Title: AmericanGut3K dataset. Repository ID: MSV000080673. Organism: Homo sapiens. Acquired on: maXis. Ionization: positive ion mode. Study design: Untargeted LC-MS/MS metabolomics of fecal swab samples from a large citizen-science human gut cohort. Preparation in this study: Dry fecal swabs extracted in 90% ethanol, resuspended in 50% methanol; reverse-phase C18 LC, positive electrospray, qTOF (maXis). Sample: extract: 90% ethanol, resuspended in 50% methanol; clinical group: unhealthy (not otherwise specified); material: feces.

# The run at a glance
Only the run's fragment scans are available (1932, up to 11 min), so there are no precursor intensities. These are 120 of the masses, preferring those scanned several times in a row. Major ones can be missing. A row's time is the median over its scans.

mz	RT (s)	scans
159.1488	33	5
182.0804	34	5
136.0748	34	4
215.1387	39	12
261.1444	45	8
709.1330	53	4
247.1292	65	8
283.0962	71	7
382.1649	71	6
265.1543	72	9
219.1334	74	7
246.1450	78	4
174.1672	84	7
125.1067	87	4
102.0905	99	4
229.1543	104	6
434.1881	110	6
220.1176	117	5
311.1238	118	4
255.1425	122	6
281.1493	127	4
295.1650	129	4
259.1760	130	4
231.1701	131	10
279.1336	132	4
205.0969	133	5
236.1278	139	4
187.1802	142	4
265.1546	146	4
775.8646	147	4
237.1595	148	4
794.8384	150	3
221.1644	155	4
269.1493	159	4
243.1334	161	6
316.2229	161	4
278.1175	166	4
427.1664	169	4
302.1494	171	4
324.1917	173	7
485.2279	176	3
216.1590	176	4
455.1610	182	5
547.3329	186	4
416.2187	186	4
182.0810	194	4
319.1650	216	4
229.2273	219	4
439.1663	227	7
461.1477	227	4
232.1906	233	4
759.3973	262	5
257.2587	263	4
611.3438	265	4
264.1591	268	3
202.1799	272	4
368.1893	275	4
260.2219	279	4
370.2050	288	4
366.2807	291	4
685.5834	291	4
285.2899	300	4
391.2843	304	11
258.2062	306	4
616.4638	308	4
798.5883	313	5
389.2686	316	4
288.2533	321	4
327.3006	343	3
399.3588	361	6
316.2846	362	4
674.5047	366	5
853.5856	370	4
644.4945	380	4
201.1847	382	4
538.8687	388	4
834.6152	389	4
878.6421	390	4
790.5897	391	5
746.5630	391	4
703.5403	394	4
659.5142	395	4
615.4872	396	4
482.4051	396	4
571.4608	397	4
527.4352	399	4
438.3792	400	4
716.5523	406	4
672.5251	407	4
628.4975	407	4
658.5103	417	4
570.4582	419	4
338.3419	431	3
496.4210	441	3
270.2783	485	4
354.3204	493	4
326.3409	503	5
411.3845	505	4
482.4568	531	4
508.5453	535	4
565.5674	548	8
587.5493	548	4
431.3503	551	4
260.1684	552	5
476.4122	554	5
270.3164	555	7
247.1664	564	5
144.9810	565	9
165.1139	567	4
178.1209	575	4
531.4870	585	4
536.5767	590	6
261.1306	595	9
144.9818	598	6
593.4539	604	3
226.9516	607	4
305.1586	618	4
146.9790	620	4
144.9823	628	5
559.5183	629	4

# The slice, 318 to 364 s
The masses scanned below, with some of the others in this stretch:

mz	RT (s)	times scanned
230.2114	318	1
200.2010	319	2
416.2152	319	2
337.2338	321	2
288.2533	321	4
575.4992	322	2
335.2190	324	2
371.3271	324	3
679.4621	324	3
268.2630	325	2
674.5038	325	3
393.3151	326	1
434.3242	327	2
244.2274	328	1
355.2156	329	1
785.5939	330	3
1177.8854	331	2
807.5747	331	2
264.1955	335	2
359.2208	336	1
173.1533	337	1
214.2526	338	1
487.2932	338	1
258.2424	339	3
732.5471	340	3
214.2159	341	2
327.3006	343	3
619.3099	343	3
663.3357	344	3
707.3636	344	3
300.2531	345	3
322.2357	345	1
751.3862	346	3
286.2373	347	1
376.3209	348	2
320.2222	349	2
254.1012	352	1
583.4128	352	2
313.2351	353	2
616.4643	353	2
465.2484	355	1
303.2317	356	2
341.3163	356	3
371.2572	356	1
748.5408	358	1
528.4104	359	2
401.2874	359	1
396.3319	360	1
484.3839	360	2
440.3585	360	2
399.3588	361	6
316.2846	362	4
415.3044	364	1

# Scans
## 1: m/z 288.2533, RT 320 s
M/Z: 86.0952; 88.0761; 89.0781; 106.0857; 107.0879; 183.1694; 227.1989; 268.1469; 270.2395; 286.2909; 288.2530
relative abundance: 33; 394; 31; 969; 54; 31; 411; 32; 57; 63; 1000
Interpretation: [M+H]+ of C16H33NO3: Lauryl diethanolamide, CCCCCCCCCCCC(=O)N(CCO)CCO, or an isomer much like it. Estimated probability 0.96. Likely class: Fatty Acyls.
Chance of each structure for C16H33NO3 [M+H]+:
- 0.15 Lauryl diethanolamide, CCCCCCCCCCCC(=O)N(CCO)CCO
- 0.85 not listed
Fragment ions:
- 288.2530 precursor
- 227.1989 C14H27O2+
- 106.0857 C4H12NO2+
- 88.0761 C4H10NO+

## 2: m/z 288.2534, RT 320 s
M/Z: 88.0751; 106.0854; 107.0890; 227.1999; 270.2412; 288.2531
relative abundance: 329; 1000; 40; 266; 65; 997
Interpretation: Composition C16H34NO3+; not identified further. Estimated probability 1.00. Likely class: Fatty Acyls.
Fragment ions:
- 288.2531 precursor
- 270.2412 C16H32NO2+
- 227.1999 C14H27O2+
- 106.0854 C4H12NO2+
- 88.0751 C4H10NO+

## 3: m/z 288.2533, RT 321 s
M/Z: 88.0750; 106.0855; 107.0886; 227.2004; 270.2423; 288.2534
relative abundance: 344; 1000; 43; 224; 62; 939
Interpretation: Composition C16H34NO3+; not identified further. Estimated probability 1.00. Likely class: Fatty Acyls.
Fragment ions:
- 288.2534 precursor
- 270.2423 C16H32NO2+
- 227.2004 C14H27O2+
- 106.0855 C4H12NO2+
- 88.0750 C4H10NO+

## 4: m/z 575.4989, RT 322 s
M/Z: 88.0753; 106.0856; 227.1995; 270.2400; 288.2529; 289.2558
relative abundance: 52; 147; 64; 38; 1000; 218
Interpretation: Appears at about the same time as scan 1, and together they fit one molecule, C16H33NO3, as [M+H]+ there and [2M+H]+ here. That would make the ion C32H67N2O6+.
Fragment ions:
- 288.2529 C16H34NO3+
- 227.1995 C14H27O2+
- 106.0856 C4H12NO2+
- 88.0753 C4H10NO+

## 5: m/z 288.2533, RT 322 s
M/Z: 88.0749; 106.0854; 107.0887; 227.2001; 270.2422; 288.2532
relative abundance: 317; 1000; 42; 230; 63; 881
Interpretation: Composition C16H34NO3+; not identified further. Estimated probability 1.00. Likely class: Fatty Acyls.
Fragment ions:
- 288.2532 precursor
- 270.2422 C16H32NO2+
- 227.2001 C14H27O2+
- 106.0854 C4H12NO2+
- 88.0749 C4H10NO+

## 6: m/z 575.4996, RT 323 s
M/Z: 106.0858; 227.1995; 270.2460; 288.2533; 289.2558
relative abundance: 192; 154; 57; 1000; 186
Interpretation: Comes out with scan 1, and the two masses fit one molecule, C16H33NO3, as [M+H]+ there and [2M+H]+ here. So this ion is probably C32H67N2O6+.
Fragment ions:
- 288.2533 C16H34NO3+
- 227.1995 C14H27O2+
- 106.0858 C4H12NO2+

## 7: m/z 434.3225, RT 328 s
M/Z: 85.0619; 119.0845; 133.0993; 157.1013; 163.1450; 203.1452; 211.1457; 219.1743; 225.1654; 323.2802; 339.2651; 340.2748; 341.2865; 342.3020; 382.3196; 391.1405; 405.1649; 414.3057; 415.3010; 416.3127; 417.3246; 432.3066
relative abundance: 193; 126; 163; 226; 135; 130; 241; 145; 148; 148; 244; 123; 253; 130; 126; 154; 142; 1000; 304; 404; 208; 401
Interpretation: Neutral losses: H2O to 416.3127. Low-mass fragments fit 157.1013 C12H13+, 119.0845 C9H11+. No formula scored well. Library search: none.

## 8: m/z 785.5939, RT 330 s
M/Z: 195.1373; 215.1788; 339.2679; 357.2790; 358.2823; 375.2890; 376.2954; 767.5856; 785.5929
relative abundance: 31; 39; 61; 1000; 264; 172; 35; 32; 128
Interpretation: Composition C48H81O8+; not identified further. Estimated probability 1.00. Likely class: Steroids and steroid derivatives.
Fragment ions:
- 785.5929 precursor
- 375.2890 C24H39O3+
- 357.2790 C24H37O2+
- 339.2679 C24H35O+

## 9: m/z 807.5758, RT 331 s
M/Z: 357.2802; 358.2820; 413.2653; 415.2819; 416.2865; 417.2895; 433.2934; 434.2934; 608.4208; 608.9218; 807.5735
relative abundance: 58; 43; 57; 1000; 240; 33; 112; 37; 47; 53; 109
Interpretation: Composition C48H80NaO8+; not identified further. Estimated probability 1.00. Likely class: Steroids and steroid derivatives.

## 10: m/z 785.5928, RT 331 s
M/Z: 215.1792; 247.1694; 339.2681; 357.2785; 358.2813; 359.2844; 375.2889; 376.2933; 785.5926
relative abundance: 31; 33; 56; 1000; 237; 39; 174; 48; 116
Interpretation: Composition C48H81O8+; not identified further. Estimated probability 1.00. Likely class: Steroids and steroid derivatives.
Fragment ions:
- 785.5926 precursor
- 375.2889 C24H39O3+
- 357.2785 C24H37O2+
- 339.2681 C24H35O+

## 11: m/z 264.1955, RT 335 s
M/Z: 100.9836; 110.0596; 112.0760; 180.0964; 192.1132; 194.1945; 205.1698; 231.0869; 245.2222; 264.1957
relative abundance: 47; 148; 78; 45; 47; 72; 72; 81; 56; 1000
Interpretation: Best ion formula, uncertain: C16H26NO2+.

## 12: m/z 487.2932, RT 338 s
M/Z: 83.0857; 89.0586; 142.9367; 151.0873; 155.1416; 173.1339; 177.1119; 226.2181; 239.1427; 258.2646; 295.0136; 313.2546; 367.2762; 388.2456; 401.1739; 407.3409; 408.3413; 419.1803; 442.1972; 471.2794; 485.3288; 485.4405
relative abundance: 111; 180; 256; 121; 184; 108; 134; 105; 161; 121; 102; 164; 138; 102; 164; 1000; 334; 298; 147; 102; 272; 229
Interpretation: Low-mass fragments fit 89.0586 C4H9O2+, 83.0857 C6H11+. Often a marker: 89.0586 (polyethylene glycol unit); isomers are possible. No formula scored well. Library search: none.

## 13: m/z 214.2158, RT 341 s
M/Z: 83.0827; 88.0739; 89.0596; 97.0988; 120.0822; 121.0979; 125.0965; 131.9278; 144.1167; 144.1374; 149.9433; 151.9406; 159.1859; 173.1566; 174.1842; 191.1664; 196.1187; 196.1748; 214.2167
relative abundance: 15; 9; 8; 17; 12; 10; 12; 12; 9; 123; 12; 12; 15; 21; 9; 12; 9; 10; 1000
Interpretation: C13H28NO+; most likely C13H27NO as [M+H]+. No structure assigned. Estimated probability 0.93.
Fragment ions:
- 214.2167 precursor
- 174.1842 C10H24NO+
- 144.1374 C8H18NO+

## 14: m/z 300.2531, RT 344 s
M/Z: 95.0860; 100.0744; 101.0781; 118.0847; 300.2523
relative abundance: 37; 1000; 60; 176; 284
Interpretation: Composition C17H34NO3+; not identified further. Estimated probability 0.99.
Fragment ions:
- 300.2523 precursor
- 100.0744 C5H10NO+

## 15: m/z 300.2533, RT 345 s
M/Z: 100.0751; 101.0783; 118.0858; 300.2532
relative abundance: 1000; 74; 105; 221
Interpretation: C17H34NO3+; most likely C17H33NO3 as [M+H]+. No structure assigned. Estimated probability 0.97.
Fragment ions:
- 300.2532 precursor
- 118.0858 C5H12NO2+
- 100.0751 C5H10NO+

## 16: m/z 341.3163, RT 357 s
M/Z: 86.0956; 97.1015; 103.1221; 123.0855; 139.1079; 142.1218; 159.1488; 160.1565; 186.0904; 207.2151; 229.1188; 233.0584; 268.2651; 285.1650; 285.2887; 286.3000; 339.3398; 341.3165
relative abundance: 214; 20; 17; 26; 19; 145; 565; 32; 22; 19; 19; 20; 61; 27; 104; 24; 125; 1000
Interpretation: C20H41N2O2+; most likely C20H40N2O2 as [M+H]+. No structure assigned. Estimated probability 0.92.
Chance of each structure for C20H40N2O2 [M+H]+:
- 0.13 CCCCCCCCCCCC(=O)NCCCCCNC(=O)CC (in silico)
- 0.87 not listed
Fragment ions:
- 341.3165 precursor
- 285.2887 C17H37N2O+
- 159.1488 C8H19N2O+
- 142.1218 C8H16NO+
- 86.0956 C5H12N+

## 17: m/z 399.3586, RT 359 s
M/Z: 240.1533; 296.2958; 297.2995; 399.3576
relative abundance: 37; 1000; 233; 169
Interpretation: Best ion formula, uncertain: C23H47N2O3+. This scan alone may not settle the call.

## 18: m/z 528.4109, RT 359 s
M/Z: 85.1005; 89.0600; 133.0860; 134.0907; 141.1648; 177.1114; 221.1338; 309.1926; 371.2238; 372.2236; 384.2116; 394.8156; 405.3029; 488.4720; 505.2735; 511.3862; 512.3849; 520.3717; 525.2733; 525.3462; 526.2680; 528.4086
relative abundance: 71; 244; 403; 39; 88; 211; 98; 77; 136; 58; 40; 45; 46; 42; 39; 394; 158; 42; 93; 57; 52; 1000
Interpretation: [M+NH4]+ of C26H54O9; a weak lead is CCCCCCCCCCOCCOCCOCCOCCOCCOCCOCCOCCO or something close to it.

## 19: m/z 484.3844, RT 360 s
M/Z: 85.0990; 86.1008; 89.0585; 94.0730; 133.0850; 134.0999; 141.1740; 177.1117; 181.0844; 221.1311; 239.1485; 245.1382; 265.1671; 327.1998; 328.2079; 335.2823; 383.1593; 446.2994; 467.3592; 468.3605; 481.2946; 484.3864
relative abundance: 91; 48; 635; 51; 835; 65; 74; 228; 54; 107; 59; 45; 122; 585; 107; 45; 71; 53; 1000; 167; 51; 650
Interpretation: Low-mass fragments fit 89.0585 C4H9O2+. Often a marker: 89.0585 (polyethylene glycol unit); isomers are possible. Candidate ion formulas, none certain: C23H55N3O5P+ 0.32. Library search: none.

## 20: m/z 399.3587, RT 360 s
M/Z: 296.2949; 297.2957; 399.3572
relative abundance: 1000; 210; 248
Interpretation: Likely pendecamaine, CCCCCCCCCCCCCCCC(=O)NCCC[N+](C)(C)CC(=O)[O-] or a close isomer (C23H46N2O3, [M+H]+). Estimated probability 0.80. Likely class: Carboxylic acids and derivatives.
Fragment ions:
- 399.3572 precursor
- 296.2949 C19H38NO+

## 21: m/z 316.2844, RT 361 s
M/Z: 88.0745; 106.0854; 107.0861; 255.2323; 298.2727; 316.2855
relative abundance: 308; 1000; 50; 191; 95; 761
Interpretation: Likely N,N-bis(2-hydroxyethyl)tetradecanamide, CCCCCCCCCCCCCC(=O)N(CCO)CCO or a close isomer (C18H37NO3, [M+H]+). Estimated probability 0.73. Likely class: Fatty Acyls.
Fragment ions:
- 316.2855 precursor
- 298.2727 C18H36NO2+
- 255.2323 C16H31O2+
- 106.0854 C4H12NO2+
- 88.0745 C4H10NO+

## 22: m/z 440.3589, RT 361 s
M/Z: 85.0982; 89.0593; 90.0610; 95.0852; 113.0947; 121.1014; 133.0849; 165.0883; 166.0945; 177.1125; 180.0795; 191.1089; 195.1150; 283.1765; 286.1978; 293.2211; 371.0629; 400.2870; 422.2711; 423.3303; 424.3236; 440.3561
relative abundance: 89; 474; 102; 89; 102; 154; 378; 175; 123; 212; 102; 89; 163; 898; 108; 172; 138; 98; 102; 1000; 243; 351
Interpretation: Best ion formula, uncertain: C22H50NO7+. Estimated probability 0.73.
Fragment ions:
- 440.3561 precursor
- 424.3236 C21H46NO7+
- 423.3303 C22H47O7+
- 177.1125 C8H17O4+
- 133.0849 C6H13O3+
- 121.1014 C9H13+
- 113.0947 C7H13O+
- 95.0852 C7H11+
- 89.0593 C4H9O2+

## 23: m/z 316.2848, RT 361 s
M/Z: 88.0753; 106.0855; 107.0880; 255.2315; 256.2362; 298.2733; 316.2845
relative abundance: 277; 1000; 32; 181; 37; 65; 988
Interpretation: Likely N,N-bis(2-hydroxyethyl)tetradecanamide, CCCCCCCCCCCCCC(=O)N(CCO)CCO or a close isomer (C18H37NO3, [M+H]+). Estimated probability 0.73. Likely class: Fatty Acyls.
Fragment ions:
- 316.2845 precursor
- 298.2733 C18H36NO2+
- 255.2315 C16H31O2+
- 106.0855 C4H12NO2+
- 88.0753 C4H10NO+

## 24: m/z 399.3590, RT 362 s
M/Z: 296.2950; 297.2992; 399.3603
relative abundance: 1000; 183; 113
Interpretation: Likely pendecamaine, CCCCCCCCCCCCCCCC(=O)NCCC[N+](C)(C)CC(=O)[O-] or a close isomer (C23H46N2O3, [M+H]+). Estimated probability 0.80. Likely class: Carboxylic acids and derivatives.
Fragment ions:
- 399.3603 precursor
- 296.2950 C19H38NO+

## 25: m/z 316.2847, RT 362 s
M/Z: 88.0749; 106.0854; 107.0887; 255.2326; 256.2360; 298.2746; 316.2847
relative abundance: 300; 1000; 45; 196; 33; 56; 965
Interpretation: Likely N,N-bis(2-hydroxyethyl)tetradecanamide, CCCCCCCCCCCCCC(=O)N(CCO)CCO or a close isomer (C18H37NO3, [M+H]+). Estimated probability 0.73. Likely class: Fatty Acyls.
Fragment ions:
- 316.2847 precursor
- 298.2746 C18H36NO2+
- 255.2326 C16H31O2+
- 106.0854 C4H12NO2+
- 88.0749 C4H10NO+

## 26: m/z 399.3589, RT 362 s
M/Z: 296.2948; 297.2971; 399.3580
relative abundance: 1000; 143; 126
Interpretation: Likely pendecamaine, CCCCCCCCCCCCCCCC(=O)NCCC[N+](C)(C)CC(=O)[O-] or a close isomer (C23H46N2O3, [M+H]+). Estimated probability 0.75. Likely class: Carboxylic acids and derivatives. This scan alone may not settle the call.
Fragment ions:
- 399.3580 precursor
- 296.2948 C19H38NO+

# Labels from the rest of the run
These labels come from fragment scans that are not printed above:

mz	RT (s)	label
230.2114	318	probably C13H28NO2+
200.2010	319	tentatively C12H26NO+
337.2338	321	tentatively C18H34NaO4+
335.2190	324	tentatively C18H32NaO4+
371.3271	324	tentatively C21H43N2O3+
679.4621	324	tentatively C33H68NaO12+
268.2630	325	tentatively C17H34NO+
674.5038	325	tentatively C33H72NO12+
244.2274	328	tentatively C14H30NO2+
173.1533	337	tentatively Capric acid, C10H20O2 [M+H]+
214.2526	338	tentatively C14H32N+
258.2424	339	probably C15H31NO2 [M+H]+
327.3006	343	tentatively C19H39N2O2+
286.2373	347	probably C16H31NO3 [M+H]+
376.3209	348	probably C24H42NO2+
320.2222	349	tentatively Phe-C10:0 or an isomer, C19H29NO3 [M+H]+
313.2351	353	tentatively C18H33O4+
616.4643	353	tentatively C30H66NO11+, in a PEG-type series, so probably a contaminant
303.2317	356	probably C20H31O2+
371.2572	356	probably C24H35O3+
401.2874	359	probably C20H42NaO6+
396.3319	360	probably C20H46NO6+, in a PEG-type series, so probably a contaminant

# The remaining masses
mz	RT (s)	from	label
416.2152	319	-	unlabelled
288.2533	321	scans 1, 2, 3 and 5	Lauryl diethanolamide or an isomer, C16H33NO3 [M+H]+, usually a lab contaminant
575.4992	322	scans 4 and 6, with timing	probably [2M+H]+ of the molecule that gives 288.2533 (Lauryl diethanolamide or an isomer), usually a lab contaminant
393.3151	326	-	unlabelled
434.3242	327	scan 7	unlabelled
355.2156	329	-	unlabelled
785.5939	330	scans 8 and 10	C48H81O8+
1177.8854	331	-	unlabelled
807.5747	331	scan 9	C48H80NaO8+
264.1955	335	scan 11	tentatively C16H26NO2+
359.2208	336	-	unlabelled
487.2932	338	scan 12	unlabelled
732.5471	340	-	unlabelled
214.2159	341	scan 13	probably C13H27NO [M+H]+
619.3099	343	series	probably a PEG-type polymer or detergent, in a series 44.026 Da apart in neutral mass
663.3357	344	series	probably a PEG-type polymer or detergent, in a series 44.026 Da apart in neutral mass
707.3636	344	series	probably a PEG-type polymer or detergent, in a series 44.026 Da apart in neutral mass
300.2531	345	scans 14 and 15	probably C17H33NO3 [M+H]+
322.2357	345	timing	probably [M+Na]+ of the molecule that gives 300.2531 (C17H33NO3)
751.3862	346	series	probably a PEG-type polymer or detergent, in a series 44.026 Da apart in neutral mass
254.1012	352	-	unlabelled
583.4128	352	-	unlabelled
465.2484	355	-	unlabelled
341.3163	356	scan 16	probably C20H40N2O2 [M+H]+
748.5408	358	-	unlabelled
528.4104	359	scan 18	tentatively CCCCCCCCCCOCCOCCOCCOCCOCCOCCOCCOCCO or an isomer, C26H54O9 [M+NH4]+, usually a lab contaminant
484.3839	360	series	probably a PEG-type polymer or detergent, in a series 44.026 Da apart in neutral mass
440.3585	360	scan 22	tentatively C22H50NO7+, in a PEG-type series, so probably a contaminant
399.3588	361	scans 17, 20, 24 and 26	likely pendecamaine or an isomer, C23H46N2O3 [M+H]+, usually a lab contaminant
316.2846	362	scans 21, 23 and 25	likely N,N-bis(2-hydroxyethyl)tetradecanamide or an isomer, C18H37NO3 [M+H]+, usually a lab contaminant
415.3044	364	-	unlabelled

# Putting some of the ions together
- At 321 s, 2 masses probably come from one molecule, Lauryl diethanolamide or an isomer (C16H33NO3), usually a lab contaminant: 288.2533 [M+H]+ and 575.4992 [2M+H]+.
- At 345 s, 2 masses probably come from one molecule, C17H33NO3: 300.2531 [M+H]+ and 322.2357 [M+Na]+.